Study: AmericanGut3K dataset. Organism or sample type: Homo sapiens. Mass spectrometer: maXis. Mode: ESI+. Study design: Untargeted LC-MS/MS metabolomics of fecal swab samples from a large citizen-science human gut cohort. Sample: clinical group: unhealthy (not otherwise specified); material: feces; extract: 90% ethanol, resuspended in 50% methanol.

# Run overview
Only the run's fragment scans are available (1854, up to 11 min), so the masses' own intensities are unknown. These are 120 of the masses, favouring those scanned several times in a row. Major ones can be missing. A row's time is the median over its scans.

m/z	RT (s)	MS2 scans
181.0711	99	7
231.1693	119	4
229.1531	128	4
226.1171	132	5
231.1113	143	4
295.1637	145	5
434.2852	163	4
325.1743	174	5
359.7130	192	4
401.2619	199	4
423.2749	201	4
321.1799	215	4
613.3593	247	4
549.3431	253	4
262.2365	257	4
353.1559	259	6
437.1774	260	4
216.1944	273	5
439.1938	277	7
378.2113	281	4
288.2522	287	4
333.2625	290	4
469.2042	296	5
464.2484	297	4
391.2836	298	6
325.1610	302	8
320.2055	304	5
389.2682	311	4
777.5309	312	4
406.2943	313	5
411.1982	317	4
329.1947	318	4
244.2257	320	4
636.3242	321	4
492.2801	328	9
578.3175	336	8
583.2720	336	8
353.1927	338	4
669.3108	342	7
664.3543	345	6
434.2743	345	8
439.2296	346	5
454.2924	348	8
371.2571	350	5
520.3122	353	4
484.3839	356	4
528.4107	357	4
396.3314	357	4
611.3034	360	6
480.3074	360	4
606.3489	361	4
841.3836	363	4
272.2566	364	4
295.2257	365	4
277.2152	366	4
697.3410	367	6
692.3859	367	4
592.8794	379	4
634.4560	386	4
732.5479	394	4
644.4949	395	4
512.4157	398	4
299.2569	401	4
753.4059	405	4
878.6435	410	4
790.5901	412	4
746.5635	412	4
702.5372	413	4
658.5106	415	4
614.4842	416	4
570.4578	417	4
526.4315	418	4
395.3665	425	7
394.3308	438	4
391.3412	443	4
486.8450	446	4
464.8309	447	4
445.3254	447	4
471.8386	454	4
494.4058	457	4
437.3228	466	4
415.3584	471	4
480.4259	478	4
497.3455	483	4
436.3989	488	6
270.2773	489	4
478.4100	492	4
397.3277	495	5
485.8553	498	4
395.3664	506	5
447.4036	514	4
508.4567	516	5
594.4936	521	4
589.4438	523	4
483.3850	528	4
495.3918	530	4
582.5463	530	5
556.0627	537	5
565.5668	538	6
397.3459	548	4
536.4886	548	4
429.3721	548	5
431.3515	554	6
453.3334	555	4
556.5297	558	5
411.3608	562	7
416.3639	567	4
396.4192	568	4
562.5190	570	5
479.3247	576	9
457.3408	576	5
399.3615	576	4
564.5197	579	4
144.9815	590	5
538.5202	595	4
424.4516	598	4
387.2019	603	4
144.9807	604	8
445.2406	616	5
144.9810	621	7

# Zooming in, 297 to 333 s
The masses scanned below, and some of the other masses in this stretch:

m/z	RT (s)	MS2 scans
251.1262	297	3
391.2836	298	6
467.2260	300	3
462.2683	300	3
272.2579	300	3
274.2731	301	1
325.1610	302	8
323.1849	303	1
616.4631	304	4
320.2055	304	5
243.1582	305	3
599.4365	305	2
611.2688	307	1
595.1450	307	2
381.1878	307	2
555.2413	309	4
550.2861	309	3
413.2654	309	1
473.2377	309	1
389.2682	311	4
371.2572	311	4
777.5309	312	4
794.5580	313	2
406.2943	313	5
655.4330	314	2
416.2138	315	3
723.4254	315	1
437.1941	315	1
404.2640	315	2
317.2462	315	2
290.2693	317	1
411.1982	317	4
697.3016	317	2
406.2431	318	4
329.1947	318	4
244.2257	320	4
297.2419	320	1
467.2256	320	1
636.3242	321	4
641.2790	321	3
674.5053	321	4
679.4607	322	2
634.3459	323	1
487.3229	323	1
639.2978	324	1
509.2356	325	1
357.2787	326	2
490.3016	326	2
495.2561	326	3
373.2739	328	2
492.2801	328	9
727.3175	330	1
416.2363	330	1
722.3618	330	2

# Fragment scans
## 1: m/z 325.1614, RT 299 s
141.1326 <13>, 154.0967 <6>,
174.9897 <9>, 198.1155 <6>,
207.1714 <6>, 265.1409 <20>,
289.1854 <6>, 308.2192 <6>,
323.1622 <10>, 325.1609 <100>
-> Tentative composition C15H26NaO6+. A better scan would help confirm this.

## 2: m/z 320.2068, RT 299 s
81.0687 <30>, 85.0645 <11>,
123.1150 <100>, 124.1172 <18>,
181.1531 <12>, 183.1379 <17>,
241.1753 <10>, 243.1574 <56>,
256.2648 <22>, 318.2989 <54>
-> C15H30NO6+; most likely C15H26O6 as [M+NH4]+. No structure assigned. A better scan would help confirm this. (p = 0.76).
Peak assignments: m/z 243.1574 C13H23O4+; m/z 183.1379 C11H19O2+; m/z 123.1150 C9H15+; m/z 85.0645 C5H9O+; m/z 81.0687 C6H9+

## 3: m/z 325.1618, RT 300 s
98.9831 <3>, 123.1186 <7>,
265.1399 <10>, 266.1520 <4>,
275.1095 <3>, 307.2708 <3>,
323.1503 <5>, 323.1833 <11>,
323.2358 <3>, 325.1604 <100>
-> Comes out with scan 2, and the two masses fit one molecule, C15H26O6, as [M+NH4]+ there and [M+Na]+ here. So this ion is probably C15H26NaO6+.

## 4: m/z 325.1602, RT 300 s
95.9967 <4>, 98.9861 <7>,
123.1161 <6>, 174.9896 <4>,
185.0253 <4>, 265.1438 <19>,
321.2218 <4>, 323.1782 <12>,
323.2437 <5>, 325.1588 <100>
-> Appears at about the same time as scan 2, and together they fit one molecule, C15H26O6, as [M+NH4]+ there and [M+Na]+ here. The ion is then C15H26NaO6+.

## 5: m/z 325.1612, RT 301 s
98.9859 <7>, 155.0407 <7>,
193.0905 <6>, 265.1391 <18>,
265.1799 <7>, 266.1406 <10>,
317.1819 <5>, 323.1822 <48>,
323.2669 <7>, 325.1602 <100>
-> Elutes with scan 2, and together they fit one molecule, C15H26O6, as [M+NH4]+ there and [M+Na]+ here. The ion is then C15H26NaO6+.

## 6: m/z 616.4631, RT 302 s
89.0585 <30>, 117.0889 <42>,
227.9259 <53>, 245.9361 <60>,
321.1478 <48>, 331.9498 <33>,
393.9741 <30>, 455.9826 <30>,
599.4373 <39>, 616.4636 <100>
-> Tentative composition C30H66NO11+. A better scan would help confirm this. Much of the strong signal is not assigned to this ion.

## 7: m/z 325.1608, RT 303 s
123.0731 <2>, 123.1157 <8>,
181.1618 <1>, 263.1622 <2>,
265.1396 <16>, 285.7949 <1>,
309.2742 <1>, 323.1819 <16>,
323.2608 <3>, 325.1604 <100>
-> Comes out with scan 2, and together they fit one molecule, C15H26O6, as [M+NH4]+ there and [M+Na]+ here. The ion is then C15H26NaO6+.
Peak assignments: m/z 325.1604 C15H26NaO6+ precursor; m/z 265.1396 C13H22NaO4+; m/z 123.1157 C9H15+

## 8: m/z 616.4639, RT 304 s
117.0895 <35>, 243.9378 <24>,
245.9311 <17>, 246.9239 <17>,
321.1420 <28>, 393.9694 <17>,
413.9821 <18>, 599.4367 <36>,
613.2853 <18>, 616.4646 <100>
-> Mass differences fit NH3 to 599.4367. Tentative formulas, best first: C36H62N3O5+, score 0.22.

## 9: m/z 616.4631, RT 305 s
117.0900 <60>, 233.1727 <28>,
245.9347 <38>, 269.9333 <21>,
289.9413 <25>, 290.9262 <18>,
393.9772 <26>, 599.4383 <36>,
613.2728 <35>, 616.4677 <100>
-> Mass differences fit NH3 to 599.4383.

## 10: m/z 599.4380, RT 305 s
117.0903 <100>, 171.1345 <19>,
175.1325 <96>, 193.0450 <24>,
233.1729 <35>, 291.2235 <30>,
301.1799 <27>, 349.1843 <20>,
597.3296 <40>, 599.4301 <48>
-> [M+H]+ of C30H62O11; a weak lead is PPG (10), CC(O)COC(C)COC(C)COC(C)COC(C)COC(C)COC(C)COC(C)COC(C)COC(C)CO or something close to it. A better scan would help confirm this. (p = 0.68).
Candidates for C30H62O11 [M+H]+, with the chance of each: PPG (10), CC(O)COC(C)COC(C)COC(C)COC(C)COC(C)COC(C)COC(C)COC(C)COC(C)CO (0.42); CC(O)COC(C)COC(C)COC(C)COC(C)COCC(C)OCC(C)OCC(C)OCC(C)OCC(C)O (0.15); none of these (0.43)
Peak assignments: m/z 599.4301 C30H63O11+ precursor; m/z 301.1799 C19H25O3+; m/z 233.1729 C12H25O4+; m/z 175.1325 C9H19O3+; m/z 117.0903 C6H13O2+

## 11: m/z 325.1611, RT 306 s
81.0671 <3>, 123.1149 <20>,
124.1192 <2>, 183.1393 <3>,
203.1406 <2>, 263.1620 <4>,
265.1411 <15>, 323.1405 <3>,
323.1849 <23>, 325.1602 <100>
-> Appears at about the same time as scan 2, and together they fit one molecule, C15H26O6, as [M+NH4]+ there and [M+Na]+ here. The ion is then C15H26NaO6+.
Peak assignments: m/z 325.1602 C15H26NaO6+ precursor; m/z 265.1411 C15H21O4+; m/z 123.1149 C9H15+

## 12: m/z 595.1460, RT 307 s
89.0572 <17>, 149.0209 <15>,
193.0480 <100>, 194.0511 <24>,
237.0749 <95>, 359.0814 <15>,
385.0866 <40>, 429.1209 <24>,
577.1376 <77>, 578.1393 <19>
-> The ion is C30H27O13+. A better scan would help confirm this. (p = 0.93).
Candidates for C30H26O13 [M+H]+, with the chance of each: O=C(O)c1ccc(C(=O)OCCOC(=O)c2ccc(C(=O)OCCOC(=O)c3ccc(C(=O)OCCO)cc3)cc2)cc1 (0.35); O=C(O)c1ccc(C(=O)OCCOCCOCCOC(=O)c2ccc(C(=O)OC(=O)c3cccc(C(=O)O)c3)cc2)cc1 (0.03); none of these (0.62)
Peak assignments: m/z 385.0866 C20H17O8+; m/z 237.0749 C12H13O5+; m/z 193.0480 C10H9O4+

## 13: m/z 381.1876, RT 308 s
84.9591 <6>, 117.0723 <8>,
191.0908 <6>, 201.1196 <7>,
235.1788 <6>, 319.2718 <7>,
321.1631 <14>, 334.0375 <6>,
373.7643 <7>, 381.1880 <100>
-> Tentative composition C18H30NaO7+. A better scan would help confirm this.

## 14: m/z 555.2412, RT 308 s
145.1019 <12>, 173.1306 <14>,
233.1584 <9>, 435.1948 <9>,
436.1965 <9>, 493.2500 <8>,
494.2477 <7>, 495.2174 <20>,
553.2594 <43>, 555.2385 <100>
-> Tentative composition C25H40NaO12+. A better scan would help confirm this.

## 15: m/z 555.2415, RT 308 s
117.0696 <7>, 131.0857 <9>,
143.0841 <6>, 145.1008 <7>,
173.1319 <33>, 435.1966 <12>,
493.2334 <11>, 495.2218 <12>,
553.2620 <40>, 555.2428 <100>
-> Mass differences fit C2H4O2 to 495.2218. Low-mass fragments fit 173.1319 C13H17+, 145.1008 C11H13+, 143.0841 C11H11+, 131.0857 C10H11+, 117.0696 C9H9+.

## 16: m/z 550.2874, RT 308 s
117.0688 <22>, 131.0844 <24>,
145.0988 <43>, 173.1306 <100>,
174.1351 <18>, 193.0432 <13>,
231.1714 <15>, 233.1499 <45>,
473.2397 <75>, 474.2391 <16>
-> Tentative composition C25H44NO12+. A better scan would help confirm this.

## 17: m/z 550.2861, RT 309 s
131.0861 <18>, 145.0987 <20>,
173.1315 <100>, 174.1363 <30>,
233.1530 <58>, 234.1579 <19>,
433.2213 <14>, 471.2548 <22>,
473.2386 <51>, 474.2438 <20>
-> Tentative composition C25H44NO12+. A better scan would help confirm this. (p = 0.83).
Peak assignments: m/z 471.2548 C24H39O9+; m/z 433.2213 C24H33O7+; m/z 233.1530 C15H21O2+; m/z 173.1315 C13H17+

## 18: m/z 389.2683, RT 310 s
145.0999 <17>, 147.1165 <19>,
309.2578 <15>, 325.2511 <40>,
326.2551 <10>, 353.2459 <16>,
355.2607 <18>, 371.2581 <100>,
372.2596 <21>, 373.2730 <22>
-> [M+H]+ of C24H36O4; a weak lead is 3,12-Diketocholanic acid, CC(CCC(=O)O)C1CCC2C3CCC4CC(=O)CCC4(C)C3CC(=O)C12C or something close to it. (p = 0.51). Class: Steroids and steroid derivatives.
Candidates for C24H36O4 [M+H]+, with the chance of each: 3,12-Diketocholanic acid, CC(CCC(=O)O)C1CCC2C3CCC4CC(=O)CCC4(C)C3CC(=O)C12C (0.32); 7,12-Dioxo-5beta-cholan-24-oic acid, CC(CCC(=O)O)C1CCC2C3C(=O)CC4CCCCC4(C)C3CC(=O)C12C (0.05); none of these (0.63)
Peak assignments: m/z 371.2581 C24H35O3+; m/z 353.2459 C24H33O2+; m/z 325.2511 C23H33O+; m/z 147.1165 C11H15+; m/z 145.0999 C11H13+

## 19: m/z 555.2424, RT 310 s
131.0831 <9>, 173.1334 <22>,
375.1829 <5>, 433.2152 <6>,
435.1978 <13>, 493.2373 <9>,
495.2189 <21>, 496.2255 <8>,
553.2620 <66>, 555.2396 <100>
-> Tentative composition C25H40NaO12+. This ion alone may not settle the call.

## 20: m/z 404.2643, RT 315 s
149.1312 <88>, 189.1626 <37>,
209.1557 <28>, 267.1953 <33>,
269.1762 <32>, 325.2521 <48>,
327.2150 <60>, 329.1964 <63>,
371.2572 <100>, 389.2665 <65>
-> The ion is C20H38NO7+.

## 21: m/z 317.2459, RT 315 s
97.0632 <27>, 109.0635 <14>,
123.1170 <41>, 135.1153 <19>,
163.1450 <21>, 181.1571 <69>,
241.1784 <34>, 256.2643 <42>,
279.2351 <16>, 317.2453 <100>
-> The ion is C21H33O2+.

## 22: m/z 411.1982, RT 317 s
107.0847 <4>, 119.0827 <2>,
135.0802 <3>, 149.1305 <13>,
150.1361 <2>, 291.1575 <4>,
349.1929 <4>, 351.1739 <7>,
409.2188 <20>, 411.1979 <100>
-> C19H32NaO8+; most likely C19H32O8 as [M+Na]+. No structure assigned. (p = 0.93). Class: Carboxylic acids and derivatives.
Peak assignments: m/z 411.1979 C19H32NaO8+ precursor; m/z 351.1739 C17H28NaO6+; m/z 291.1575 C17H23O4+; m/z 149.1305 C11H17+; m/z 135.0802 C9H11O+; m/z 107.0847 C8H11+

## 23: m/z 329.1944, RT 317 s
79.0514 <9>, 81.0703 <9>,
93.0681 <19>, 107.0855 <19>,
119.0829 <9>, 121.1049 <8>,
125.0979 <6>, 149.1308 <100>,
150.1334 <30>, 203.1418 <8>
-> C17H29O6+; most likely C17H28O6 as [M+H]+. No structure assigned. A better scan would help confirm this. (p = 0.75).
Peak assignments: m/z 203.1418 C14H19O+; m/z 149.1308 C11H17+; m/z 107.0855 C8H11+; m/z 81.0703 C6H9+

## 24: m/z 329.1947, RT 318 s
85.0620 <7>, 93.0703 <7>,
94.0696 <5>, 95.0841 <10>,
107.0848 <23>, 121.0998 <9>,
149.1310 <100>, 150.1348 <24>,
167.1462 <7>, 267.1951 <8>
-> C17H29O6+; most likely C17H28O6 as [M+H]+. No structure assigned. (p = 0.86). Class: Carboxylic acids and derivatives.
Peak assignments: m/z 267.1951 C16H27O3+; m/z 149.1310 C11H17+; m/z 121.0998 C9H13+; m/z 107.0848 C8H11+; m/z 95.0841 C7H11+; m/z 93.0703 C7H9+

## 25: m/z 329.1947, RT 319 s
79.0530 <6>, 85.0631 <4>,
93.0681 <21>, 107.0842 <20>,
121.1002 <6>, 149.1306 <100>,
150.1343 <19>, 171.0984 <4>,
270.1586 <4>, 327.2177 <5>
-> C17H29O6+; most likely C17H28O6 as [M+H]+. No structure assigned. A better scan would help confirm this. (p = 0.75).
Peak assignments: m/z 149.1306 C11H17+; m/z 121.1002 C9H13+; m/z 107.0842 C8H11+; m/z 79.0530 C6H7+

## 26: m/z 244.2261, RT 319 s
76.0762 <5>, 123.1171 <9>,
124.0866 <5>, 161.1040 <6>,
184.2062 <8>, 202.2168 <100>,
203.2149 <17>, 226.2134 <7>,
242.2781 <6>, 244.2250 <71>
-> The ion is C14H30NO2+. A better scan would help confirm this.

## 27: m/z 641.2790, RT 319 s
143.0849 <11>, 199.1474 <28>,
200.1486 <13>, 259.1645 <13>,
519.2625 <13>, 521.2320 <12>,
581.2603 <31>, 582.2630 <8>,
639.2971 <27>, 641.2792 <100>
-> Low-mass fragments fit 143.0849 C11H11+.

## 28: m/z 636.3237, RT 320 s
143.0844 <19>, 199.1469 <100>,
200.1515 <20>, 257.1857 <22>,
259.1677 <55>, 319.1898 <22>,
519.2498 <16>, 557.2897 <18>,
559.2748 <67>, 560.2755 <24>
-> Low-mass fragments fit 143.0844 C11H11+.

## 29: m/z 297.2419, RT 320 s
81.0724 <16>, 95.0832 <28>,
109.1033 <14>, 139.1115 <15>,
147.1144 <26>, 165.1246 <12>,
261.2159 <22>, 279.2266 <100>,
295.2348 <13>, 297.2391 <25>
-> The ion is C18H33O3+. A better scan would help confirm this. Much of the strong signal is not assigned to this ion.

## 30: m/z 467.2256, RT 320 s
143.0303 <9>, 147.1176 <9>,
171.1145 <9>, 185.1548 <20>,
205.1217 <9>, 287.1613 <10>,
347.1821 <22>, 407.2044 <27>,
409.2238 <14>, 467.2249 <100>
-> Tentative composition C25H39O4S2+.

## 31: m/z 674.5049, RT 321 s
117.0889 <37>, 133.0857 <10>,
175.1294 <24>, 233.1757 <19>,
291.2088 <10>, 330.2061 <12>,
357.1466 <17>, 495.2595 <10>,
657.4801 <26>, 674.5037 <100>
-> Tentative composition C33H72NO12+. A better scan would help confirm this.

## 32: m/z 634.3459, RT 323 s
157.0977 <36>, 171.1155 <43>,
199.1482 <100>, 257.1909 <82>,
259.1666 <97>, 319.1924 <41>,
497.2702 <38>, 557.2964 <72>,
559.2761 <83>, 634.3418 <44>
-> Low-mass fragments fit 171.1155 C13H15+.

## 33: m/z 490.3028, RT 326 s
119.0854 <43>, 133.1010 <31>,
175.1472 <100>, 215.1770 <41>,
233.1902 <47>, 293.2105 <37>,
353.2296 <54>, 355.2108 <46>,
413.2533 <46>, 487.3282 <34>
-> C24H44NO9+; most likely C24H40O9 as [M+NH4]+. No structure assigned. (p = 0.79).
Peak assignments: m/z 413.2533 C22H37O7+; m/z 355.2108 C19H31O6+; m/z 353.2296 C20H33O5+; m/z 293.2105 C18H29O3+; m/z 215.1770 C16H23+; m/z 175.1472 C13H19+; m/z 133.1010 C10H13+; m/z 119.0854 C9H11+

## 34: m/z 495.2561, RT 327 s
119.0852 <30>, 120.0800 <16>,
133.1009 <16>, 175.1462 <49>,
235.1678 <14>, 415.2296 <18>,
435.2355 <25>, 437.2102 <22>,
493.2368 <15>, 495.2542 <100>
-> Elutes with scan 33, and together they fit one molecule, C24H40O9, as [M+NH4]+ there and [M+Na]+ here. Going by this scan only: Mass differences fit C2H4O2 to 435.2355. Low-mass fragments fit 133.1009 C10H13+, 120.0800 C8H10N+, 119.0852 C9H11+. Often a marker: 120.0800 (phenylalanine immonium); isomers are possible.

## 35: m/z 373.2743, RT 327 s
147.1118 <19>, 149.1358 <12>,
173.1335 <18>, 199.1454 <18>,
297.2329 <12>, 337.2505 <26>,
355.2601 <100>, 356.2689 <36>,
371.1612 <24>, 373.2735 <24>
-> Tentative composition C24H37O3+. (p = 0.81). Class: Steroids and steroid derivatives.
Peak assignments: m/z 373.2735 C24H37O3+ precursor; m/z 356.2689 C24H36O2+•; m/z 355.2601 C24H35O2+; m/z 337.2505 C24H33O+; m/z 199.1454 C15H19+

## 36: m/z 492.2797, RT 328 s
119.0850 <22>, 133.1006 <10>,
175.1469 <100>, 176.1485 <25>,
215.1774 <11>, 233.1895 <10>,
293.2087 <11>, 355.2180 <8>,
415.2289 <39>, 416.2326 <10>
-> C23H42NO10+; most likely C23H38O10 as [M+NH4]+. No structure assigned. (p = 0.83). Class: Carboxylic acids and derivatives.
Candidates for C23H38O10 [M+NH4]+, with the chance of each: (4,6,7,9-tetraacetyloxy-5-propyldecan-2-yl) acetate, CCCC(C(CC(C)OC(C)=O)OC(C)=O)C(OC(C)=O)C(CC(C)OC(C)=O)OC(C)=O (0.09); CCCC(CC(CC(CC(CC(C)OC(C)=O)OC(C)=O)OC(C)=O)OC(C)=O)OC(C)=O (in silico) (0.05); none of these (0.86)
Peak assignments: m/z 415.2289 C21H35O8+; m/z 293.2087 C18H29O3+; m/z 233.1895 C16H25O+; m/z 215.1774 C16H23+; m/z 175.1469 C13H19+; m/z 133.1006 C10H13+; m/z 119.0850 C9H11+

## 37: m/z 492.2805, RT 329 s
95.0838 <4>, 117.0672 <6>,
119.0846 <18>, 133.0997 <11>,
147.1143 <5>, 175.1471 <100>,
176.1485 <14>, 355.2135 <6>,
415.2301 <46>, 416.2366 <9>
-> C23H42NO10+; most likely C23H38O10 as [M+NH4]+. No structure assigned. (p = 0.86). Class: Carboxylic acids and derivatives.
Candidates for C23H38O10 [M+NH4]+, with the chance of each: (4,6,7,9-tetraacetyloxy-5-propyldecan-2-yl) acetate, CCCC(C(CC(C)OC(C)=O)OC(C)=O)C(OC(C)=O)C(CC(C)OC(C)=O)OC(C)=O (0.09); CCCC(CC(CC(CC(CC(C)OC(C)=O)OC(C)=O)OC(C)=O)OC(C)=O)OC(C)=O (in silico) (0.05); none of these (0.86)
Peak assignments: m/z 415.2301 C21H35O8+; m/z 175.1471 C13H19+; m/z 133.0997 C10H13+; m/z 119.0846 C9H11+; m/z 95.0838 C7H11+

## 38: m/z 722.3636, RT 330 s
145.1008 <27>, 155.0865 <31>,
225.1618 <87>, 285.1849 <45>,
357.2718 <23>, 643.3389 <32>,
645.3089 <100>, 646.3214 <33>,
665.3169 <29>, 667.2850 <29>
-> Low-mass fragments fit 145.1008 C11H13+.

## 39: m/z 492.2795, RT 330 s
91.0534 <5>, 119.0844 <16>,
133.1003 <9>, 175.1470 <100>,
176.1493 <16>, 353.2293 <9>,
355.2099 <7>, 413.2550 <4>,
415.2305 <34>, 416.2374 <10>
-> C23H42NO10+; most likely C23H38O10 as [M+NH4]+. No structure assigned. (p = 0.86). Class: Carboxylic acids and derivatives.
Candidates for C23H38O10 [M+NH4]+, with the chance of each: (4,6,7,9-tetraacetyloxy-5-propyldecan-2-yl) acetate, CCCC(C(CC(C)OC(C)=O)OC(C)=O)C(OC(C)=O)C(CC(C)OC(C)=O)OC(C)=O (0.09); CCCC(CC(CC(CC(CC(C)OC(C)=O)OC(C)=O)OC(C)=O)OC(C)=O)OC(C)=O (in silico) (0.05); none of these (0.86)
Peak assignments: m/z 415.2305 C21H35O8+; m/z 355.2099 C19H31O6+; m/z 353.2293 C20H33O5+; m/z 175.1470 C13H19+; m/z 133.1003 C10H13+; m/z 119.0844 C9H11+; m/z 91.0534 C7H7+

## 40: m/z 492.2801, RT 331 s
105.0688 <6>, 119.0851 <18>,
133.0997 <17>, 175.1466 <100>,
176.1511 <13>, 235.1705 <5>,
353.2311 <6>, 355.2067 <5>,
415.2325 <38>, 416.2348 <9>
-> C23H42NO10+; most likely C23H38O10 as [M+NH4]+. No structure assigned. (p = 0.86). Class: Carboxylic acids and derivatives.
Candidates for C23H38O10 [M+NH4]+, with the chance of each: (4,6,7,9-tetraacetyloxy-5-propyldecan-2-yl) acetate, CCCC(C(CC(C)OC(C)=O)OC(C)=O)C(OC(C)=O)C(CC(C)OC(C)=O)OC(C)=O (0.09); CCCC(CC(CC(CC(CC(C)OC(C)=O)OC(C)=O)OC(C)=O)OC(C)=O)OC(C)=O (in silico) (0.05); none of these (0.86)
Peak assignments: m/z 415.2325 C21H35O8+; m/z 355.2067 C19H31O6+; m/z 353.2311 C20H33O5+; m/z 175.1466 C13H19+; m/z 133.0997 C10H13+; m/z 119.0851 C9H11+; m/z 105.0688 C8H9+

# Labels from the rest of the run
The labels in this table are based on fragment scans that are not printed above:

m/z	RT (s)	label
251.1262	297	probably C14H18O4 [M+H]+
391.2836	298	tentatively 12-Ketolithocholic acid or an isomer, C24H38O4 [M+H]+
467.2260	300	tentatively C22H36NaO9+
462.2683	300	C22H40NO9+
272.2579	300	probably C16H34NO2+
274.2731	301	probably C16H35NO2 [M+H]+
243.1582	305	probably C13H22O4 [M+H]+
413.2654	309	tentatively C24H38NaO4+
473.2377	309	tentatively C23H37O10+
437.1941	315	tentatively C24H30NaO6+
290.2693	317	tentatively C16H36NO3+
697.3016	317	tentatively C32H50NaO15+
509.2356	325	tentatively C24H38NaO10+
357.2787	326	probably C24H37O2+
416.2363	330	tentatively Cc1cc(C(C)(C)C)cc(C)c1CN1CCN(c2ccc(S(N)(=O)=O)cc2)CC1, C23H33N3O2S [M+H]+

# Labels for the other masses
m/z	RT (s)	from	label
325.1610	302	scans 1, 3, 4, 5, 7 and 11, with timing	probably [M+Na]+ of the molecule that gives 320.2055 (C15H26O6)
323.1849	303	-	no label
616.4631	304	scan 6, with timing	probably [M+NH4]+ of the molecule that gives 599.4365 (tentatively PPG (10) or an isomer), usually a lab contaminant
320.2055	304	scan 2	probably C15H26O6 [M+NH4]+
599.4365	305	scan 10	tentatively PPG (10) or an isomer, C30H62O11 [M+H]+, usually a lab contaminant
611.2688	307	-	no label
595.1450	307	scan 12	probably C30H27O13+
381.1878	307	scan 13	tentatively C18H30NaO7+
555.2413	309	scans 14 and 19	tentatively C25H40NaO12+
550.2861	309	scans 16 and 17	tentatively C25H44NO12+
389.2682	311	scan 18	tentatively 3,12-Diketocholanic acid or an isomer, C24H36O4 [M+H]+
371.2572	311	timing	probably [M+H-H2O]+ of the molecule that gives 389.2682 (tentatively 3,12-Diketocholanic acid or an isomer)
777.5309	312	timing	probably [2M+H]+ of the molecule that gives 389.2682 (tentatively 3,12-Diketocholanic acid or an isomer)
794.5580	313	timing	probably [2M+NH4]+ of the molecule that gives 389.2682 (tentatively 3,12-Diketocholanic acid or an isomer)
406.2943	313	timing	probably [M+NH4]+ of the molecule that gives 389.2682 (tentatively 3,12-Diketocholanic acid or an isomer)
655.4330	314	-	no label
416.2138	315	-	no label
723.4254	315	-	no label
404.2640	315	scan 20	probably C20H38NO7+
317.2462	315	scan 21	probably C21H33O2+
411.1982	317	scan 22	probably C19H32O8 [M+Na]+
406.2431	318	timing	probably [M+NH4]+ of the molecule that gives 411.1982 (C19H32O8)
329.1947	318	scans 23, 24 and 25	probably C17H28O6 [M+H]+
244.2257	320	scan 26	probably C14H30NO2+
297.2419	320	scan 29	probably C18H33O3+ (the spectrum may be mixed)
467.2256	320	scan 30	tentatively C25H39O4S2+
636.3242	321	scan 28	no label
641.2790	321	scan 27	no label
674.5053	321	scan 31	tentatively C33H72NO12+
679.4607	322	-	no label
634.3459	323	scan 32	no label
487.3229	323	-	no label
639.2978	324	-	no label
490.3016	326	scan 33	probably C24H40O9 [M+NH4]+
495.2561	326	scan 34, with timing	probably [M+Na]+ of the molecule that gives 490.3016 (C24H40O9)
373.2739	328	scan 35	tentatively C24H37O3+
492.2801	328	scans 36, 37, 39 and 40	probably C23H38O10 [M+NH4]+
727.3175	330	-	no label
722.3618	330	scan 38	no label

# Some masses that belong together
- At 304 s, 2 masses probably come from one molecule, C15H26O6: 320.2055 [M+NH4]+ and 325.1610 [M+Na]+.
- At 305 s, 2 masses probably come from one molecule, tentatively PPG (10) or an isomer (C30H62O11), usually a lab contaminant: 599.4365 [M+H]+ and 616.4631 [M+NH4]+.
- At 311 s, 5 masses probably come from one molecule, tentatively 3,12-Diketocholanic acid or an isomer (C24H36O4): 389.2682 [M+H]+, 406.2943 [M+NH4]+, 371.2572 [M+H-H2O]+, 777.5309 [2M+H]+ and 794.5580 [2M+NH4]+.
- At 317 s, 2 masses probably come from one molecule, C19H32O8: 411.1982 [M+Na]+ and 406.2431 [M+NH4]+.
- At 326 s, 2 masses probably come from one molecule, C24H40O9: 490.3016 [M+NH4]+ and 495.2561 [M+Na]+.